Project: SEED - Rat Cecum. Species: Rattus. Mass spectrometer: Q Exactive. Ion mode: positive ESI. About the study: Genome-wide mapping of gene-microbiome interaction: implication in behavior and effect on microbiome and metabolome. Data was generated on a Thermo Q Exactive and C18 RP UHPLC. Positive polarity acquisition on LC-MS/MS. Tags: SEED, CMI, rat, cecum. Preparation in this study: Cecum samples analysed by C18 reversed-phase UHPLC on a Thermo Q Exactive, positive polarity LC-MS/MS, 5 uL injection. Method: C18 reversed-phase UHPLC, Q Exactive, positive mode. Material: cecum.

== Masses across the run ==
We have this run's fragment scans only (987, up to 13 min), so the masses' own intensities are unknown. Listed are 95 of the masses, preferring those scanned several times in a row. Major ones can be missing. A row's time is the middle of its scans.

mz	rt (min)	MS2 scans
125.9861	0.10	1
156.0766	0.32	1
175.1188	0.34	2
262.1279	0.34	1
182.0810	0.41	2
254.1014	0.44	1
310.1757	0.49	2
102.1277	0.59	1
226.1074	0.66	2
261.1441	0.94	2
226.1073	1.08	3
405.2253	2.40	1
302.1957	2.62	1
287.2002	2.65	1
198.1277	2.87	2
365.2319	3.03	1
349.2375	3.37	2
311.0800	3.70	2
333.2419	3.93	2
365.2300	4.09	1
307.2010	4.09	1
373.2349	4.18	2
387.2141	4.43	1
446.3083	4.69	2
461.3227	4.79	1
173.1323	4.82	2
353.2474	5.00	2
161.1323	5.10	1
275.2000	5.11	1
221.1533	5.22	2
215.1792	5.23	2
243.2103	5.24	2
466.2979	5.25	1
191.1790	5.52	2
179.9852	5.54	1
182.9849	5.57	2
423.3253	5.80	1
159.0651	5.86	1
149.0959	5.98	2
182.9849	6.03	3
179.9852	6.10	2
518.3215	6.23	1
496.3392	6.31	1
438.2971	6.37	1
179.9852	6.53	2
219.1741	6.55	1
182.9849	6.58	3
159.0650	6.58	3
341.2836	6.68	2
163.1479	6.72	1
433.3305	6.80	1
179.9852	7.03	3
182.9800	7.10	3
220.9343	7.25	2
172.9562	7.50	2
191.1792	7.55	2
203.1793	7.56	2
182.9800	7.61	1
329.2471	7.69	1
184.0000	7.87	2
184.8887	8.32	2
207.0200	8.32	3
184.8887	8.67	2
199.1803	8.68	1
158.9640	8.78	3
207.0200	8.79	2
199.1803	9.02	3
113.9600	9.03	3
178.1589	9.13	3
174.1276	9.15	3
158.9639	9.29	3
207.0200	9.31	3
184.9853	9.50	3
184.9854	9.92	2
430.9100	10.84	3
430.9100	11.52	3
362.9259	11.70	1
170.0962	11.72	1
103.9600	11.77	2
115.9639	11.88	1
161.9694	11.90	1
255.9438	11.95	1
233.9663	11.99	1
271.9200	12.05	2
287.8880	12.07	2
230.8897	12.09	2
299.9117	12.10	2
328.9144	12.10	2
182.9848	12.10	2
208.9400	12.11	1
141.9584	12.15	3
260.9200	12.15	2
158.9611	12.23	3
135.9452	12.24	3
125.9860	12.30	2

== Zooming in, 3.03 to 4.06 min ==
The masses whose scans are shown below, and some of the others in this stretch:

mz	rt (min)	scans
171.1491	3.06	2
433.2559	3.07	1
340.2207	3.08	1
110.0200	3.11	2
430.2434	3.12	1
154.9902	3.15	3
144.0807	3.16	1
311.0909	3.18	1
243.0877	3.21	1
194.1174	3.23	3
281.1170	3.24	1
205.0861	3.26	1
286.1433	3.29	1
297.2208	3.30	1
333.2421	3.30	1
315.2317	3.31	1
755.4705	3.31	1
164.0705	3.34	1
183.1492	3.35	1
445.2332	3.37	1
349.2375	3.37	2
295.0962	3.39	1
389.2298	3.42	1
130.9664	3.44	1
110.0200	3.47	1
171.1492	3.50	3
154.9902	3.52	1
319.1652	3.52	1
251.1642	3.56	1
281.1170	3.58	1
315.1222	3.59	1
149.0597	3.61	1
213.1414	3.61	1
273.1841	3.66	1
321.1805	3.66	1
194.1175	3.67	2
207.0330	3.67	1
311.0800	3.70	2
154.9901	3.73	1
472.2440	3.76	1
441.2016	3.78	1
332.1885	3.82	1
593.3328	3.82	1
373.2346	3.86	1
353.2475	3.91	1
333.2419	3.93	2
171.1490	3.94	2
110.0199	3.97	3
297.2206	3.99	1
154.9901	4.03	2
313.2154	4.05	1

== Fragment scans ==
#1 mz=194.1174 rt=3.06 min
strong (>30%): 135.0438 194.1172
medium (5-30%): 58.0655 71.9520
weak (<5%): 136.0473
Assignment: Losses from the precursor: C3H9N to 135.0438. Tentatively (4-carboxyphenyl)methyl-trimethylazanium, C[N+](C)(C)Cc1ccc(C(=O)O)cc1 (C11H16NO2, [M]+).
Candidates for C11H16NO2 [M]+, with the chance of each: (4-carboxyphenyl)methyl-trimethylazanium, C[N+](C)(C)Cc1ccc(C(=O)O)cc1, p=0.58 | (3-carboxyphenyl)methyl-trimethylazanium, C[N+](C)(C)Cc1cccc(C(=O)O)c1, p=0.06 | not listed, p=0.36

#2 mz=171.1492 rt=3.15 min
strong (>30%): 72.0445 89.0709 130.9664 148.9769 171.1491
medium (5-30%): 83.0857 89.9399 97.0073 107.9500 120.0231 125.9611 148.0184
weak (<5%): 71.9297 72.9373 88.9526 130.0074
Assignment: Assigned product ions: 89.0709 C3H9N2O+, 83.0857 C6H11+, 72.0445 C3H6NO+. Best ion formula, uncertain: C9H19N2O+.

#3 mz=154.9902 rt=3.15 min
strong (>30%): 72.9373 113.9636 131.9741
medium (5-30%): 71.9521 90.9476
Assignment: Likely inorganic or metal-containing ion.

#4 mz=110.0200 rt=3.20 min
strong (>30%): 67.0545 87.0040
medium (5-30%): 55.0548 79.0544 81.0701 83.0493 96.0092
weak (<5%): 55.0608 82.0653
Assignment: Likely inorganic or metal-containing ion. A better scan would help confirm this.

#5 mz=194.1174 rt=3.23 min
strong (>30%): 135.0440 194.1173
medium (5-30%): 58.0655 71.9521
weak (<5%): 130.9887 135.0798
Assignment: Losses from the precursor: C3H9N to 135.0440. Assigned ions: 135.0798 C9H11O+, 135.0440 C8H7O2+, 58.0655 C3H8N+. Tentatively (4-carboxyphenyl)methyl-trimethylazanium, C[N+](C)(C)Cc1ccc(C(=O)O)cc1 (C11H16NO2, [M]+).
Candidates for C11H16NO2 [M]+, with the chance of each: (4-carboxyphenyl)methyl-trimethylazanium, C[N+](C)(C)Cc1ccc(C(=O)O)cc1, p=0.57 | (3-carboxyphenyl)methyl-trimethylazanium, C[N+](C)(C)Cc1cccc(C(=O)O)c1, p=0.06 | not listed, p=0.37

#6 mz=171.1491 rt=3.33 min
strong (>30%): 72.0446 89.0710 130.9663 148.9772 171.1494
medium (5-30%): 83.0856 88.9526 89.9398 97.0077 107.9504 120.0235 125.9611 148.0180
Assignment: Fragment formulas: 89.0710 C3H9N2O+, 72.0446 C3H6NO+. Best ion formula, uncertain: C9H19N2O+.

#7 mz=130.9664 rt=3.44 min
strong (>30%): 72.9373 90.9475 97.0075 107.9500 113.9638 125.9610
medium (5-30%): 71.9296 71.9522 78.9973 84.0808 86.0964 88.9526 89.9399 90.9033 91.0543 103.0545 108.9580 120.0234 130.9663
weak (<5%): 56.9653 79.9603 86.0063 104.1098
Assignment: Likely inorganic or metal-containing ion.

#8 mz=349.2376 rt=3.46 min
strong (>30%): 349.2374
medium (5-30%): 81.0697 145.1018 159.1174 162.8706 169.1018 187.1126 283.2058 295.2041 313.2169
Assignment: Losses from the precursor: 2 H2O to 313.2169. Peaks explained: 313.2169 C21H29O2+, 283.2058 C20H27O+. Composition C21H33O4+; not identified further.

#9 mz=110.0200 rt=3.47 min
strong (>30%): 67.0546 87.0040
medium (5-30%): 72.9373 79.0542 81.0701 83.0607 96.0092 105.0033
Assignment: Likely inorganic or metal-containing ion. A better scan would help confirm this.

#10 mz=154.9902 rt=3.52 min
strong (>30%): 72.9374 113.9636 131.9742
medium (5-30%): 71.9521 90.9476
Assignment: Likely inorganic or metal-containing ion.

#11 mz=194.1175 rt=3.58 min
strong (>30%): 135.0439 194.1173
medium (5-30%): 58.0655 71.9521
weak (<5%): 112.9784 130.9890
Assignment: Losses from the precursor: C3H9N to 135.0439. Fragments: 135.0439 C8H7O2+, 58.0655 C3H8N+. Ion C11H16NO2+, likely [M]+ of C11H16NO2; structure open.
Candidates for C11H16NO2 [M]+, with the chance of each: (4-carboxyphenyl)methyl-trimethylazanium, C[N+](C)(C)Cc1ccc(C(=O)O)cc1, p=0.48 | (3-carboxyphenyl)methyl-trimethylazanium, C[N+](C)(C)Cc1cccc(C(=O)O)c1, p=0.03 | not listed, p=0.49

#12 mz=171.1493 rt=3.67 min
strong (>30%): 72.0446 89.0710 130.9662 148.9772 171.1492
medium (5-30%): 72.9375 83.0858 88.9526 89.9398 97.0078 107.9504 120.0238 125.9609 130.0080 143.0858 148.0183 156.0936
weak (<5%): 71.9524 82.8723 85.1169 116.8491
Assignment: Assigned ions: 89.0710 C3H9N2O+, 72.0446 C3H6NO+. Best ion formula, uncertain: C9H19N2O+.

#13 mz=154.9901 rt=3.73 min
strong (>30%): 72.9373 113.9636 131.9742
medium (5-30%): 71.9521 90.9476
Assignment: Likely inorganic or metal-containing ion.

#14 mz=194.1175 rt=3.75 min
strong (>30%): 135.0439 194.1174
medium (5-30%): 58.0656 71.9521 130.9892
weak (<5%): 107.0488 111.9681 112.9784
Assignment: Losses from the precursor: C3H9N to 135.0439. Assigned ions: 135.0439 C8H7O2+, 107.0488 C7H7O+, 58.0656 C3H8N+. Ion C11H16NO2+, likely [M]+ of C11H16NO2; structure open.
Candidates for C11H16NO2 [M]+, with the chance of each: (4-carboxyphenyl)methyl-trimethylazanium, C[N+](C)(C)Cc1ccc(C(=O)O)cc1, p=0.48 | (3-carboxyphenyl)methyl-trimethylazanium, C[N+](C)(C)Cc1cccc(C(=O)O)c1, p=0.03 | not listed, p=0.49

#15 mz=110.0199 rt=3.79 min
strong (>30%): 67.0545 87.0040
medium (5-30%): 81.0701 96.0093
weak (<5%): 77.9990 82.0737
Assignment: Likely inorganic or metal-containing ion. A better scan would help confirm this.

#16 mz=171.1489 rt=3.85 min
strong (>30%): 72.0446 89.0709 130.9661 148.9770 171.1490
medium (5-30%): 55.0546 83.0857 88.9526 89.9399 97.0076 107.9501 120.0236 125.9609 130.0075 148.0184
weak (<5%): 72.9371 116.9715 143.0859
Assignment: Assigned product ions: 89.0709 C3H9N2O+, 72.0446 C3H6NO+. Tentatively 3-Cyclohexyl-1,1-dimethylurea, CN(C)C(=O)NC1CCCCC1 (C9H18N2O, [M+H]+).

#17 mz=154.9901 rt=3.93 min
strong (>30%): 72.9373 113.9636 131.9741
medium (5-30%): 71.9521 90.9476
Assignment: Likely inorganic or metal-containing ion.

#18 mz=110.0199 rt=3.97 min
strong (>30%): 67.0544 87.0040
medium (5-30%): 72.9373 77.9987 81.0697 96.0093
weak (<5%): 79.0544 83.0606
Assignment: Likely inorganic or metal-containing ion. A better scan would help confirm this.

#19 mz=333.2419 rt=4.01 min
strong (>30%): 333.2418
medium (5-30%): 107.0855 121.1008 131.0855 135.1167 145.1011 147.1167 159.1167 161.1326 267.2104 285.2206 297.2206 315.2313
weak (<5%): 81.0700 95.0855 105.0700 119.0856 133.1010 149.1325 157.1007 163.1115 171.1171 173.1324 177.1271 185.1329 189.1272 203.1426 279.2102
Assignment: Losses from the precursor: H2O to 315.2313, 2 H2O to 297.2206, 3 H2O to 279.2102. Fragments: 297.2206 C21H29O+, 147.1167 C11H15+, 107.0855 C8H11+. Tentatively Alfaxalone, CC(=O)C1CCC2C3CCC4CC(O)CCC4(C)C3C(=O)CC12C or a related isomer (C21H32O3, [M+H]+). Likely class: Steroids and steroid derivatives.
Candidates for C21H32O3 [M+H]+, with the chance of each: Alfaxalone, CC(=O)C1CCC2C3CCC4CC(O)CCC4(C)C3C(=O)CC12C, p=0.47 | CC(=O)C1CCC2C3CCC4CC(O)CCC4(C)C3C3OC3C12C, p=0.06 | not listed, p=0.47

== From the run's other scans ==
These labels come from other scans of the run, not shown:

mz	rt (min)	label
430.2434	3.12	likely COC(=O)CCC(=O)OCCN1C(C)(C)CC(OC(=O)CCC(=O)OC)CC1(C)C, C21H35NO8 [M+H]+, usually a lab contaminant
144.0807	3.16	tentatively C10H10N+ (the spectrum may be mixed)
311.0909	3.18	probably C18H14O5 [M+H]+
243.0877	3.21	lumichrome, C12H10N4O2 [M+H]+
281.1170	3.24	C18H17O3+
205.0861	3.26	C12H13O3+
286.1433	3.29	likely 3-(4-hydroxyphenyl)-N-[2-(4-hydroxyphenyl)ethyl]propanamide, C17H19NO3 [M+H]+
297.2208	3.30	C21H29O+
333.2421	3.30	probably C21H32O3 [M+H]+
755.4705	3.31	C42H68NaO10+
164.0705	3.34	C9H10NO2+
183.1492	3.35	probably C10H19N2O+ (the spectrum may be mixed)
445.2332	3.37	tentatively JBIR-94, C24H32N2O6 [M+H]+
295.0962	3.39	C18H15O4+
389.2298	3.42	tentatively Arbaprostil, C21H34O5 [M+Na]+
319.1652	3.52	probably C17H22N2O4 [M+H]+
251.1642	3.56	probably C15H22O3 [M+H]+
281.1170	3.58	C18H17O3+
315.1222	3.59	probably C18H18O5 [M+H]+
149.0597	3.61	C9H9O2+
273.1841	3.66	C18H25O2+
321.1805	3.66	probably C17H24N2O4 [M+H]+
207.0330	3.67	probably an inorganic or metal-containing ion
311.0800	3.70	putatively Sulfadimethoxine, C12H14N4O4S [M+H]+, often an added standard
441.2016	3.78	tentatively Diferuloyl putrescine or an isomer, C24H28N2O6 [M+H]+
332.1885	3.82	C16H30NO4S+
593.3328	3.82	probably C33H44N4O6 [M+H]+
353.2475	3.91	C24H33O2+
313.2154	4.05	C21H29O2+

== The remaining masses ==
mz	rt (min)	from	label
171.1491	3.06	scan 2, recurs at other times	tentatively C9H19N2O+ (perhaps background, or a peak's tail)
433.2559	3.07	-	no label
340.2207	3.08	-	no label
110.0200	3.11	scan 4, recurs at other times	probably an inorganic or metal-containing ion (perhaps background, or a peak's tail)
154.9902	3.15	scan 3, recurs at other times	probably an inorganic or metal-containing ion (perhaps background, or a peak's tail)
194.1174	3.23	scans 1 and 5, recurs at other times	tentatively (4-carboxyphenyl)methyl-trimethylazanium, C11H16NO2 [M]+, usually a lab contaminant (perhaps background, or a peak's tail)
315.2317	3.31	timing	probably [M+H-H2O]+ of the molecule that gives 333.2421 (C21H32O3)
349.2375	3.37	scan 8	C21H33O4+
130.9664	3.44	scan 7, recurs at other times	probably an inorganic or metal-containing ion (perhaps background, or a peak's tail)
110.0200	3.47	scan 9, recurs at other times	probably an inorganic or metal-containing ion (perhaps background, or a peak's tail)
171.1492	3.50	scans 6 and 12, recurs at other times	tentatively C9H19N2O+ (perhaps background, or a peak's tail)
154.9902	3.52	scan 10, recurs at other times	probably an inorganic or metal-containing ion (perhaps background, or a peak's tail)
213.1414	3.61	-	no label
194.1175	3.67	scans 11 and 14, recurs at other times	probably C11H16NO2 [M]+ (perhaps background, or a peak's tail)
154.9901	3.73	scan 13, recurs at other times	probably an inorganic or metal-containing ion (perhaps background, or a peak's tail)
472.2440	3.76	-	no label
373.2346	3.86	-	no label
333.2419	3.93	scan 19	tentatively Alfaxalone or an isomer, C21H32O3 [M+H]+
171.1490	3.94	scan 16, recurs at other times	tentatively 3-Cyclohexyl-1,1-dimethylurea, C9H18N2O [M+H]+ (perhaps background, or a peak's tail)
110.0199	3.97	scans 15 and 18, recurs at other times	probably an inorganic or metal-containing ion (perhaps background, or a peak's tail)
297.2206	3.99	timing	probably [M+H-2H2O]+ of the molecule that gives 333.2419 (tentatively Alfaxalone or an isomer)
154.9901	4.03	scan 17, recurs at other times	probably an inorganic or metal-containing ion (perhaps background, or a peak's tail)

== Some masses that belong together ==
- At 3.30 min, 2 masses probably come from one molecule, C21H32O3: 333.2421 [M+H]+ and 315.2317 [M+H-H2O]+.
- At 3.93 min, 2 masses probably come from one molecule, tentatively Alfaxalone or an isomer (C21H32O3): 333.2419 [M+H]+ and 297.2206 [M+H-2H2O]+.